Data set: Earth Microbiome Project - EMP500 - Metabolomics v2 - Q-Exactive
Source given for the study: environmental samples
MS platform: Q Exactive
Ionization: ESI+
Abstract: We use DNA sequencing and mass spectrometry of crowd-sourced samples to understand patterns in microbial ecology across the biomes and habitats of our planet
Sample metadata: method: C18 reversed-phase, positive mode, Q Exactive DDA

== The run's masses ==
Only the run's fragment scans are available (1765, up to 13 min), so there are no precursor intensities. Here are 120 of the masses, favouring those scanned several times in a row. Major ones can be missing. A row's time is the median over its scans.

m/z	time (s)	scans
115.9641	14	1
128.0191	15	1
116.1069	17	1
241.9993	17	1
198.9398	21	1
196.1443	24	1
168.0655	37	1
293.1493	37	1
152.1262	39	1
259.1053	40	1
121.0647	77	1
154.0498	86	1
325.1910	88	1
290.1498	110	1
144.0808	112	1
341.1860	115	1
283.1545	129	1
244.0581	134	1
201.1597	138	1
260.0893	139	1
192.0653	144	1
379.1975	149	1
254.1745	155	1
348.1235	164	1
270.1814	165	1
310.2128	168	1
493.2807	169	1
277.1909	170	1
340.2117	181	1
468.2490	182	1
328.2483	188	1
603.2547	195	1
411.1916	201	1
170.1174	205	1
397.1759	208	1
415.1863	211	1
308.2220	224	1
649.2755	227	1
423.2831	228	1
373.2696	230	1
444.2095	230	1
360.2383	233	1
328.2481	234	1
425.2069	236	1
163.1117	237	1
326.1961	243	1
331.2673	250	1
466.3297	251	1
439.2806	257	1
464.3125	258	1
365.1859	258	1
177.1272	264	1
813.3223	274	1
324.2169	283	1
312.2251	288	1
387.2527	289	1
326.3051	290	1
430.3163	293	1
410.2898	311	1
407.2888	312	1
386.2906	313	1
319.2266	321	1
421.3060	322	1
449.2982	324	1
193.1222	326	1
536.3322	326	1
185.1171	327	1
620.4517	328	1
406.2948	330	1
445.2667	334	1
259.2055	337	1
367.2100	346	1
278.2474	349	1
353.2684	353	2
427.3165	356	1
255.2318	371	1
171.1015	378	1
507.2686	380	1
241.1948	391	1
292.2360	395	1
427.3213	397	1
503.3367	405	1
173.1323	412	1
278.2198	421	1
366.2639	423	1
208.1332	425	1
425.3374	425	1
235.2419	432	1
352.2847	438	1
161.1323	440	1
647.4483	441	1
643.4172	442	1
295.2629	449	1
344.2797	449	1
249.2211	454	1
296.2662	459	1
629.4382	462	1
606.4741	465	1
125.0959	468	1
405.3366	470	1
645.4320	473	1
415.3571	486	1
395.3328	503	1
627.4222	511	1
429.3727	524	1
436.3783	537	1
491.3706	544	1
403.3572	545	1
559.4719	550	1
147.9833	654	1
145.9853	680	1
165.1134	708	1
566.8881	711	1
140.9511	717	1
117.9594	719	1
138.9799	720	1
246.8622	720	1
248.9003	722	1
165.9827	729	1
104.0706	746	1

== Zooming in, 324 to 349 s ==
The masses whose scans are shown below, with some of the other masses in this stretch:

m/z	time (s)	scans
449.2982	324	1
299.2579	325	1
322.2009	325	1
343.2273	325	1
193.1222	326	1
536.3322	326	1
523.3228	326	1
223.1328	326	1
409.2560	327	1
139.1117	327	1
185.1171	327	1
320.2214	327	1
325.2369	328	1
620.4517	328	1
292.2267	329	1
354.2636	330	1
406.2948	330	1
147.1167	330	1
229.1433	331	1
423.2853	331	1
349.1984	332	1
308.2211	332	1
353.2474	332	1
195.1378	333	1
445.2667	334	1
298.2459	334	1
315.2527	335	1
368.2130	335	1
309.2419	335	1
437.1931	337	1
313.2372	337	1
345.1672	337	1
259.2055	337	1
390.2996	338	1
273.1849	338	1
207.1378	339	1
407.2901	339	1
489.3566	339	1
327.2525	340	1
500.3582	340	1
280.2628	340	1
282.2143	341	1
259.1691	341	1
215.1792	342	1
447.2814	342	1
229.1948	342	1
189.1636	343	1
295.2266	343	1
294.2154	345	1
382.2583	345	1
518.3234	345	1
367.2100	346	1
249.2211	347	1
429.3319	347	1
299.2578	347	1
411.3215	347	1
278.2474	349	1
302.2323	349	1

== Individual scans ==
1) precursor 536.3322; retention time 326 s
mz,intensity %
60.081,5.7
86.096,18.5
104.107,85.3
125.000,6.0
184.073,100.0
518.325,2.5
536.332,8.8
Tentatively the lipid LPC 18:2;O (C26H50NO8P, [M+H]+).
Peak assignments:
60.081 C3H10N+
86.096 C5H12N+
104.107 C5H14NO+
125.000 C2H6O4P+
184.073 C5H15NO4P+
536.332 C26H51NO8P+ precursor

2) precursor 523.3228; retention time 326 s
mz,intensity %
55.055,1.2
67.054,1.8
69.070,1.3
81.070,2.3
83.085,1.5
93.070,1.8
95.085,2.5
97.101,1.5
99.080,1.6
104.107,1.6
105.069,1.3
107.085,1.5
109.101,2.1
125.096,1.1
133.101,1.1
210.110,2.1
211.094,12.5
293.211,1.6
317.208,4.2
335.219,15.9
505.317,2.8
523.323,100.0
Likely formula C27H48O8 ([M+Na]+, ion C27H48NaO8+).
Peak assignments:
55.055 C4H7+
67.054 C5H7+
69.070 C5H9+
81.070 C6H9+
83.085 C6H11+
93.070 C7H9+
95.085 C7H11+
97.101 C7H13+
99.080 C6H11O+
105.069 C8H9+
107.085 C8H11+
109.101 C8H13+
125.096 C8H13O+
211.094 C9H16NaO4+
293.211 C18H29O3+
317.208 C18H30NaO3+
335.219 C18H32NaO4+ (loss of C9H16O4)
523.323 C27H48NaO8+ precursor

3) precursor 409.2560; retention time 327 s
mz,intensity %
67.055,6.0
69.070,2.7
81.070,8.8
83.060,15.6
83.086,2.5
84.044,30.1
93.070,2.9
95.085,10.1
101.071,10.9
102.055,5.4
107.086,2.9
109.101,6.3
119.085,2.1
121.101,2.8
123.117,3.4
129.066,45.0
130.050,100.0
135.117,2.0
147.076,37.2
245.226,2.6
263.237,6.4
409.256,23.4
Low-mass fragments fit 147.076 C5H11N2O3+, 130.050 C5H8NO3+, 129.066 C5H9N2O2+, 109.101 C8H13+, 102.055 C4H8NO2+, 101.071 C4H9N2O+, 95.085 C7H11+, 84.044 C4H6NO+, 83.060 C4H7N2+, 81.070 C6H9+, 67.055 C5H7+. No formula scored well. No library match.

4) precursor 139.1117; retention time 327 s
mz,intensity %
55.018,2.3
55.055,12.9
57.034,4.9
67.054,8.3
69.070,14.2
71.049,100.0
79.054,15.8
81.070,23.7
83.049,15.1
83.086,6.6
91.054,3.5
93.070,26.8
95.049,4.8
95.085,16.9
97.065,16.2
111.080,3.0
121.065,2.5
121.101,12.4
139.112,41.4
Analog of Linalool (C=CC(C)(O)CCC=C(C)C); mass difference -16.0313, -CH4. Likely C9H14O, observed as [M+H]+. The scaffold is a hypothesis.
Peak assignments:
55.018 C3H3O+ (loss of C6H12)
55.055 C4H7+ (loss of C5H8O)
57.034 C3H5O+ (loss of C6H10)
67.054 C5H7+ (loss of C4H8O)
69.070 C5H9+ (loss of C4H6O)
71.049 C4H7O+ (loss of C5H8)
79.054 C6H7+ (loss of C3H8O)
81.070 C6H9+ (loss of C3H6O)
83.049 C5H7O+ (loss of C4H8)
83.086 C6H11+ (loss of C3H4O)
93.070 C7H9+ (loss of C2H6O)
95.085 C7H11+ (loss of C2H4O)
139.112 C9H15O+ precursor

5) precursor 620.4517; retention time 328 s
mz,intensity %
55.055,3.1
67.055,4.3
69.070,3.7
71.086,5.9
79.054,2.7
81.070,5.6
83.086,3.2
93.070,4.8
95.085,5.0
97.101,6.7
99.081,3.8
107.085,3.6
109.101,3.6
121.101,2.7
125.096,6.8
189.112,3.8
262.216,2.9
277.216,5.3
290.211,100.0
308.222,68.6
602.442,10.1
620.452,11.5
Best ion formula, uncertain: C36H62NO7+.
Peak assignments:
67.055 C5H7+
71.086 C5H11+
81.070 C6H9+
93.070 C7H9+
95.085 C7H11+
97.101 C7H13+
125.096 C8H13O+
277.216 C18H29O2+
290.211 C18H28NO2+
308.222 C18H30NO3+
602.442 C36H60NO6+ (loss of H2O)
620.452 C36H62NO7+ precursor

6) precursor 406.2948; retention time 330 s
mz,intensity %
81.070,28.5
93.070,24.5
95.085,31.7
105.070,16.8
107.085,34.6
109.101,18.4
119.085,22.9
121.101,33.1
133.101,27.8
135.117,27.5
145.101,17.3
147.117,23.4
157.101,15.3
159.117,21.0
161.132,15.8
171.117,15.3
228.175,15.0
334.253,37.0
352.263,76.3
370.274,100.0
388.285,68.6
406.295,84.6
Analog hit: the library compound | CC(CCC(=O)O)C1CCC2C3C(=O)C(O)C4CC(O)CCC4(C)C3CCC12C | [M+H]+ | delta -0.9840 | +HN -O. That gives C24H39NO4 ([M+H]+). The scaffold is a hypothesis.
Peak assignments:
81.070 C6H9+
93.070 C7H9+
95.085 C7H11+
105.070 C8H9+
107.085 C8H11+
109.101 C8H13+
119.085 C9H11+
145.101 C11H13+
147.117 C11H15+
157.101 C12H13+
159.117 C12H15+
161.132 C12H17+
171.117 C13H15+
228.175 C16H22N+ (loss of C8H18O4)
334.253 C24H32N+
352.263 C24H34NO+ (loss of 3 H2O)
370.274 C24H36NO2+ (loss of 2 H2O)
388.285 C24H38NO3+ (loss of H2O)
406.295 C24H40NO4+ precursor

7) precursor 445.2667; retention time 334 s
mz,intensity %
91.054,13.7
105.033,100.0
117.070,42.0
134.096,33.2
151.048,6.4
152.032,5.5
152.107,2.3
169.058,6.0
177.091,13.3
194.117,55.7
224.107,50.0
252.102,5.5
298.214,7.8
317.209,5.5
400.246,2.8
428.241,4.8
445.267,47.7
Low-mass fragments fit 134.096 C9H12N+, 117.070 C9H9+, 91.054 C7H7+. Candidate ion formulas, none certain: C23H38N2NaO5+ 0.10. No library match.

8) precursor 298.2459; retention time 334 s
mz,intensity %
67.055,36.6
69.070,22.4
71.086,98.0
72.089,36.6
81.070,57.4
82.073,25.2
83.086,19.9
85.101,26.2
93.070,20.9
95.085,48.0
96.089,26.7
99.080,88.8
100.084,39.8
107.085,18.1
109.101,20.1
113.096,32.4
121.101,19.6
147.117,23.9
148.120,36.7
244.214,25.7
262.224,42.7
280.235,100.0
Composition C18H33O3+; not identified further. The selected precursor is its M+1 isotope peak.

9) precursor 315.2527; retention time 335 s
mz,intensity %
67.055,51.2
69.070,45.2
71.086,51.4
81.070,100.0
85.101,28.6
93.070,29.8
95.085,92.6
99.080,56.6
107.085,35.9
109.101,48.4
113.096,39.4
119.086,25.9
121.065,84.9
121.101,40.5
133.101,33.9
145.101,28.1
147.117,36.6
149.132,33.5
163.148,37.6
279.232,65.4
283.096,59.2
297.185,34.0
Likely formula C18H34O4 ([M+H]+, ion C18H35O4+).
Peak assignments:
67.055 C5H7+
69.070 C5H9+
71.086 C5H11+
81.070 C6H9+
85.101 C6H13+
93.070 C7H9+
95.085 C7H11+
99.080 C6H11O+
107.085 C8H11+
109.101 C8H13+
113.096 C7H13O+
119.086 C9H11+
121.065 C8H9O+
145.101 C11H13+
147.117 C11H15+
149.132 C11H17+
163.148 C12H19+
279.232 C18H31O2+ (loss of 2 H2O)

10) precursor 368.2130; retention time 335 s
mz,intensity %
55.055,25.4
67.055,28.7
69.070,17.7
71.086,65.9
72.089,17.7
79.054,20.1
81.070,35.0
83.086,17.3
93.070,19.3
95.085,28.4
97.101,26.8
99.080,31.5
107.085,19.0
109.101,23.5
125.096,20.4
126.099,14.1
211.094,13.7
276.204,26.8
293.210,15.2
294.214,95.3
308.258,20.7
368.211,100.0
Low-mass fragments fit 125.096 C8H13O+, 109.101 C8H13+, 107.085 C8H11+, 99.080 C6H11O+, 97.101 C7H13+, 95.085 C7H11+, 93.070 C7H9+, 83.086 C6H11+, 81.070 C6H9+, 79.054 C6H7+, 71.086 C5H11+, 69.070 C5H9+, 67.055 C5H7+, 55.055 C4H7+. No formula scored well. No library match.

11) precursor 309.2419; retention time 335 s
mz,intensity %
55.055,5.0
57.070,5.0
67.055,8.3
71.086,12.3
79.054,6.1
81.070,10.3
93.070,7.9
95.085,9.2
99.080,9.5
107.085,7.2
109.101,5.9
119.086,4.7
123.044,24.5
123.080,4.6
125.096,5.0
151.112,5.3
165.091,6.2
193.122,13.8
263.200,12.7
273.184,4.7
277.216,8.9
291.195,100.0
Composition C19H33O3+; not identified further.

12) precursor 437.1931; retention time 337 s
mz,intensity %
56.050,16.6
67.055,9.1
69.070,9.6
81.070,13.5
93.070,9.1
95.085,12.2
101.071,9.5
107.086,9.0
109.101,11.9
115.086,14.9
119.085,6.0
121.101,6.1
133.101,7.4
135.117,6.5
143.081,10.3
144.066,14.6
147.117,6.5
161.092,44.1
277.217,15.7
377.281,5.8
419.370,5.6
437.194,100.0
Best ion formula, uncertain: C24H30NaO6+. This ion alone may not settle the call.
Peak assignments:
67.055 C5H7+
69.070 C5H9+
81.070 C6H9+
93.070 C7H9+
95.085 C7H11+
107.086 C8H11+
109.101 C8H13+
119.085 C9H11+
147.117 C11H15+
437.194 C24H30NaO6+ precursor

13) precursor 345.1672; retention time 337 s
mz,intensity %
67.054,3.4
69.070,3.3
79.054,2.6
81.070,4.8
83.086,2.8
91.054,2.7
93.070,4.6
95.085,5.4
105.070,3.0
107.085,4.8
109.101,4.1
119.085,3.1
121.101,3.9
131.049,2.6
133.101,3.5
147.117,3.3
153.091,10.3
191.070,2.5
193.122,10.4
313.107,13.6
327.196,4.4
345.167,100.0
Best ion formula, uncertain: C18H26NaO5+. This scan alone may not settle the call.
Peak assignments:
67.054 C5H7+
69.070 C5H9+
79.054 C6H7+
81.070 C6H9+
83.086 C6H11+
91.054 C7H7+
93.070 C7H9+
95.085 C7H11+
105.070 C8H9+
107.085 C8H11+
109.101 C8H13+
119.085 C9H11+
131.049 C9H7O+
147.117 C11H15+ (loss of C7H11NaO5)
153.091 C9H13O2+ (loss of C9H13NaO3)
191.070 C11H11O3+ (loss of C7H15NaO2)
193.122 C12H17O2+ (loss of C6H9NaO3)
345.167 C18H26NaO5+ precursor

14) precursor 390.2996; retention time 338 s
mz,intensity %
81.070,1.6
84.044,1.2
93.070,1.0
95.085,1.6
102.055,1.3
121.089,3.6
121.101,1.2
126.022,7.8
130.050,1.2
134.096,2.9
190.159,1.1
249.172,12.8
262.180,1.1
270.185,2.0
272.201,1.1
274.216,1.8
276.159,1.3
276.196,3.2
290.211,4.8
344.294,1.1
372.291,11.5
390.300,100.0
Best ion formula, uncertain: C24H40NO3+.
Peak assignments:
81.070 C6H9+
84.044 C4H6NO+
93.070 C7H9+
95.085 C7H11+
102.055 C4H8NO2+
130.050 C5H8NO3+
134.096 C9H12N+
190.159 C13H20N+
249.172 C15H23NO2+•
262.180 C16H24NO2+ (loss of C8H16O)
272.201 C18H26NO+ (loss of C6H14O2)
274.216 C18H28NO+ (loss of C6H12O2)
276.159 C16H22NO3+ (loss of C8H18)
276.196 C17H26NO2+ (loss of C7H14O)
290.211 C18H28NO2+ (loss of C6H12O)
344.294 C23H38NO+ (loss of CH2O2)
372.291 C24H38NO2+ (loss of H2O)
390.300 C24H40NO3+ precursor

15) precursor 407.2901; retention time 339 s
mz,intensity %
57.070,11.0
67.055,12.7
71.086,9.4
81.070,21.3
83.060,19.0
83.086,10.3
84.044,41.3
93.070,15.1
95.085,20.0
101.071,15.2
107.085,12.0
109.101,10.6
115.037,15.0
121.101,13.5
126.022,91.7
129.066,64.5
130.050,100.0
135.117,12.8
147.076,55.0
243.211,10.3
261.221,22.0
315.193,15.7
Likely formula C23H38N2O4 ([M+H]+, ion C23H39N2O4+). Class: Carboxylic acids and derivatives.
Peak assignments:
57.070 C4H9+
67.055 C5H7+
71.086 C5H11+
81.070 C6H9+
83.060 C4H7N2+
83.086 C6H11+
84.044 C4H6NO+
93.070 C7H9+
95.085 C7H11+
101.071 C4H9N2O+
107.085 C8H11+
109.101 C8H13+
129.066 C5H9N2O2+
130.050 C5H8NO3+
147.076 C5H11N2O3+
243.211 C18H27+ (loss of C5H12N2O4)
261.221 C18H29O+ (loss of C5H10N2O3)

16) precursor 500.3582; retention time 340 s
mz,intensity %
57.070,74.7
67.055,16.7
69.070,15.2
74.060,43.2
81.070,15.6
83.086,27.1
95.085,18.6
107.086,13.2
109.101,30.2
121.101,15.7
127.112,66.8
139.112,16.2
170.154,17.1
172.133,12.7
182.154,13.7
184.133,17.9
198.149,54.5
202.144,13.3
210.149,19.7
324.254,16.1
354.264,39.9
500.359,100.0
Best ion formula, uncertain: C27H50NO7+.
Peak assignments:
57.070 C4H9+
67.055 C5H7+
69.070 C5H9+
74.060 C3H8NO+
81.070 C6H9+
83.086 C6H11+
95.085 C7H11+
107.086 C8H11+
109.101 C8H13+
127.112 C8H15O+
139.112 C9H15O+
170.154 C10H20NO+
172.133 C9H18NO2+
182.154 C11H20NO+
184.133 C10H18NO2+
198.149 C11H20NO2+
202.144 C10H20NO3+
210.149 C12H20NO2+
324.254 C19H34NO3+ (loss of C8H16O4)
354.264 C20H36NO4+ (loss of C7H14O3)
500.359 C27H50NO7+ precursor

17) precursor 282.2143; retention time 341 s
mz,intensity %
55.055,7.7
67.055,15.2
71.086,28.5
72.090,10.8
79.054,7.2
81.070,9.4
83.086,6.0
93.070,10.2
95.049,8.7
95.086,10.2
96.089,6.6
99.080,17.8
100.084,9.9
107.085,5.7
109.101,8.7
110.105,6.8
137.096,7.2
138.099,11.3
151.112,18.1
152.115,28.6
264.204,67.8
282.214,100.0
Composition C17H29O3+; not identified further. The selected precursor is its M+1 isotope peak.

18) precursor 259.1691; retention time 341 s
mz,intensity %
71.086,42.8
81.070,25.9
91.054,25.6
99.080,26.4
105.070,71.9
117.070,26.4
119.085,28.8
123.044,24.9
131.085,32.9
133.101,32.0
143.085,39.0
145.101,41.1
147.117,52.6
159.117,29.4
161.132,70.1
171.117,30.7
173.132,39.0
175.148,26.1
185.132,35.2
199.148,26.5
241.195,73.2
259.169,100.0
Composition C17H23O2+; not identified further.
Peak assignments:
71.086 C5H11+ (loss of C12H12O2)
81.070 C6H9+ (loss of C11H14O2)
91.054 C7H7+ (loss of C10H16O2)
99.080 C6H11O+ (loss of C11H12O)
105.070 C8H9+ (loss of C9H14O2)
117.070 C9H9+ (loss of C8H14O2)
119.085 C9H11+ (loss of C8H12O2)
123.044 C7H7O2+ (loss of C10H16)
131.085 C10H11+ (loss of C7H12O2)
143.085 C11H11+ (loss of C6H12O2)
145.101 C11H13+ (loss of C6H10O2)
147.117 C11H15+ (loss of C6H8O2)
159.117 C12H15+ (loss of C5H8O2)
161.132 C12H17+ (loss of C5H6O2)
171.117 C13H15+ (loss of C4H8O2)
173.132 C13H17+ (loss of C4H6O2)
175.148 C13H19+ (loss of C4H4O2)
185.132 C14H17+ (loss of C3H6O2)
199.148 C15H19+ (loss of C2H4O2)
259.169 C17H23O2+ precursor

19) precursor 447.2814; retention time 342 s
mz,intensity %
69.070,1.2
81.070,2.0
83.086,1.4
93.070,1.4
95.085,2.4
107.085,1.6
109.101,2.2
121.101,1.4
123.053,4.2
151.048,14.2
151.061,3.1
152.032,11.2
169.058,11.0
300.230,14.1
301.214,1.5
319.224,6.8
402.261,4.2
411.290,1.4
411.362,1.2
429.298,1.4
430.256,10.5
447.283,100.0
Precursor loses NH3 to 430.256. Low-mass fragments fit 151.061 C6H7N4O+, 109.101 C8H13+, 107.085 C8H11+, 95.085 C7H11+, 93.070 C7H9+, 83.086 C6H11+, 81.070 C6H9+, 69.070 C5H9+. Candidate ion formulas, none certain: C23H40N2NaO5+ 0.26. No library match.

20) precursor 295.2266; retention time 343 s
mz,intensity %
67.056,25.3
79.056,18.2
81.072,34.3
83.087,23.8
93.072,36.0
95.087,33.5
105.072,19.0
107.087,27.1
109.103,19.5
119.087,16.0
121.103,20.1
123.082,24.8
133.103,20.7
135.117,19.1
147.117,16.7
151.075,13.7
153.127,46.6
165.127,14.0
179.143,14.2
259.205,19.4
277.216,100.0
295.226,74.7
Composition C18H31O3+; not identified further. This scan alone may not settle the call. Much of the strong signal is not assigned to this ion.

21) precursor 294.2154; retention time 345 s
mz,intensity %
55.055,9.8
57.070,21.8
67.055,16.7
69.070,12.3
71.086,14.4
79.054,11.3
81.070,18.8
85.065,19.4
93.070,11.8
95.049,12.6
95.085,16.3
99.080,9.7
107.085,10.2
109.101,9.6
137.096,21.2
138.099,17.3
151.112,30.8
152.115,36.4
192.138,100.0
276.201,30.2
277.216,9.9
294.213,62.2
Best ion formula, uncertain: C18H29O3+. The selected precursor is its M+1 isotope peak.

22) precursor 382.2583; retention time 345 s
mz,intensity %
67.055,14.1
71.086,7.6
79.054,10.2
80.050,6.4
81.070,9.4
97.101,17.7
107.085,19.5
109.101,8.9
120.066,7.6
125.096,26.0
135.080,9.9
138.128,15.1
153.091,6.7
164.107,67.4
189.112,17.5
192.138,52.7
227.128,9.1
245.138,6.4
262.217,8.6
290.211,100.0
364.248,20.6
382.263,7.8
Likely formula C21H35NO5 ([M+H]+, ion C21H36NO5+).
Peak assignments:
67.055 C5H7+
71.086 C5H11+
79.054 C6H7+
80.050 C5H6N+
81.070 C6H9+
97.101 C7H13+
107.085 C8H11+
109.101 C8H13+
120.066 C4H10NO3+
125.096 C8H13O+
135.080 C9H11O+
138.128 C9H16N+
153.091 C9H13O2+
164.107 C10H14NO+
189.112 C9H17O4+ (loss of C12H19NO)
192.138 C12H18NO+ (loss of C9H18O4)
227.128 C12H19O4+ (loss of C9H17NO)
245.138 C12H21O5+ (loss of C9H15N)
262.217 C17H28NO+ (loss of C4H8O4)
290.211 C18H28NO2+ (loss of C3H8O3)
364.248 C21H34NO4+ (loss of H2O)
382.263 C21H36NO5+ precursor

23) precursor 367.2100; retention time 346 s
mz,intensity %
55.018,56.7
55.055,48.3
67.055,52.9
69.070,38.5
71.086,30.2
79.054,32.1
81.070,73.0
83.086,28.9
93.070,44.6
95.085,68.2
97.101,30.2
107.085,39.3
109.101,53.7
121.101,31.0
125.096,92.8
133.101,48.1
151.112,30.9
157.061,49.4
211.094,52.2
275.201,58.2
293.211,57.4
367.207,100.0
Low-mass fragments fit 157.061 C6H9N2O3+, 151.112 C10H15O+, 125.096 C8H13O+, 109.101 C8H13+, 107.085 C8H11+, 97.101 C7H13+, 95.085 C7H11+, 93.070 C7H9+, 83.086 C6H11+, 81.070 C6H9+, 79.054 C6H7+, 71.086 C5H11+, 69.070 C5H9+, 67.055 C5H7+, 55.055 C4H7+, 55.018 C3H3O+. No formula scored well. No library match.

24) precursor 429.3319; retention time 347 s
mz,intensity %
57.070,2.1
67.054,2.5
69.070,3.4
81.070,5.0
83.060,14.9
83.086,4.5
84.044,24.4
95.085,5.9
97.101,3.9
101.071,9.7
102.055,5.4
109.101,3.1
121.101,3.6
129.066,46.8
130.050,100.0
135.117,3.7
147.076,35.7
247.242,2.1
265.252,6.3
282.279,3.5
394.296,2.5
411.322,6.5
Likely formula C23H44N2O5 ([M+H]+, ion C23H45N2O5+). Class: Carboxylic acids and derivatives.
Peak assignments:
81.070 C6H9+
83.060 C4H7N2+
83.086 C6H11+
84.044 C4H6NO+
95.085 C7H11+
101.071 C4H9N2O+
102.055 C4H8NO2+
129.066 C5H9N2O2+
130.050 C5H8NO3+
147.076 C5H11N2O3+
265.252 C18H33O+ (loss of C5H12N2O4)
411.322 C23H43N2O4+ (loss of H2O)

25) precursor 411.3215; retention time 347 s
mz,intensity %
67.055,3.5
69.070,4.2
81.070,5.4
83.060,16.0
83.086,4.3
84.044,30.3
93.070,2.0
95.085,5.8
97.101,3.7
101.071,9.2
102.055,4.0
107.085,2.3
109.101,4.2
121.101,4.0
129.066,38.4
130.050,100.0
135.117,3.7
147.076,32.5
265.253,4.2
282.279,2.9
Appears at about the same time as scan 24, and the two masses fit one molecule, C23H44N2O5, as [M+H]+ there and [M+H-H2O]+ here. The ion is then C23H43N2O4+.
Peak assignments:
69.070 C5H9+
81.070 C6H9+
83.060 C4H7N2+
83.086 C6H11+
84.044 C4H6NO+
95.085 C7H11+
101.071 C4H9N2O+
109.101 C8H13+
129.066 C5H9N2O2+
130.050 C5H8NO3+
147.076 C5H11N2O3+
265.253 C18H33O+ (loss of C5H10N2O3)

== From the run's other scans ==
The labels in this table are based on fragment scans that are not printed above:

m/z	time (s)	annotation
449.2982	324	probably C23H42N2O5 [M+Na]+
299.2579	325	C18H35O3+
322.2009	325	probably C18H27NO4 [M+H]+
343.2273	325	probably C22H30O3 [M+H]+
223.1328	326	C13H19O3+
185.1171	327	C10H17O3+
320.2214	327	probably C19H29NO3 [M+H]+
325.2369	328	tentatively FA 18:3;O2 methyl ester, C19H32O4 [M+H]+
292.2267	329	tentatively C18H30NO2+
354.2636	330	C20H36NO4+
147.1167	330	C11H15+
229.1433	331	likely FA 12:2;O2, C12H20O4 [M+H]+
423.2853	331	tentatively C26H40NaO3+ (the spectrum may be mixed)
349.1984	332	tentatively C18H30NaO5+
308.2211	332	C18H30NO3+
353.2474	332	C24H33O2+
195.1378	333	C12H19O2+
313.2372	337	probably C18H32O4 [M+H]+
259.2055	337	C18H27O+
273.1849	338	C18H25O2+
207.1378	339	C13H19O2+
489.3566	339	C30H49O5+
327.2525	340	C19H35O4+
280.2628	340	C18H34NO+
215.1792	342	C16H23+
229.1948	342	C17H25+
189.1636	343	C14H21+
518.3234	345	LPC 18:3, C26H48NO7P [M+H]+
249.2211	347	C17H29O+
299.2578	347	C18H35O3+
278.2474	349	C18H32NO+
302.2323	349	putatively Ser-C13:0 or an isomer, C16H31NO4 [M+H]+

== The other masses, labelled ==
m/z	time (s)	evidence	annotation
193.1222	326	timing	probably [M+H-2H2O]+ of the molecule that gives 229.1433 (likely FA 12:2;O2)
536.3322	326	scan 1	tentatively LPC 18:2;O, C26H50NO8P [M+H]+
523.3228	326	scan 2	probably C27H48O8 [M+Na]+
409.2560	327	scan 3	unknown
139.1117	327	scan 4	probably C9H14O [M+H]+
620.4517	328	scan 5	tentatively C36H62NO7+
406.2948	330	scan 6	probably C24H39NO4 [M+H]+
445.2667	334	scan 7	unknown
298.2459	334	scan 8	perhaps an isotope peak of C18H33O3+
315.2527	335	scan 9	probably C18H34O4 [M+H]+
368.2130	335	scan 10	unknown
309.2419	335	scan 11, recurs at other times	probably C19H33O3+ (perhaps background, or a peak's tail)
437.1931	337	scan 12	tentatively C24H30NaO6+
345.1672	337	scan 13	tentatively C18H26NaO5+
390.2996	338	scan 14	tentatively C24H40NO3+
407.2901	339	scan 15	probably C23H38N2O4 [M+H]+
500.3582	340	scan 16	tentatively C27H50NO7+
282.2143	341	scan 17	perhaps an isotope peak of C17H29O3+
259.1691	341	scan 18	C17H23O2+
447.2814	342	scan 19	unknown
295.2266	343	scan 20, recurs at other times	probably C18H31O3+ (the spectrum may be mixed) (perhaps background, or a peak's tail)
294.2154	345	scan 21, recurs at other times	perhaps an isotope peak of C18H29O3+ (perhaps background, or a peak's tail)
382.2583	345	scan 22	probably C21H35NO5 [M+H]+
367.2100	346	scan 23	unknown
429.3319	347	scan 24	probably C23H44N2O5 [M+H]+
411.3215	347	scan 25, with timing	probably [M+H-H2O]+ of the molecule that gives 429.3319 (C23H44N2O5)

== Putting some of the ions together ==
- At 331 s, 2 masses probably come from one molecule, likely FA 12:2;O2 (C12H20O4): 229.1433 [M+H]+ and 193.1222 [M+H-2H2O]+.
- At 347 s, 2 masses probably come from one molecule, C23H44N2O5: 429.3319 [M+H]+ and 411.3215 [M+H-H2O]+.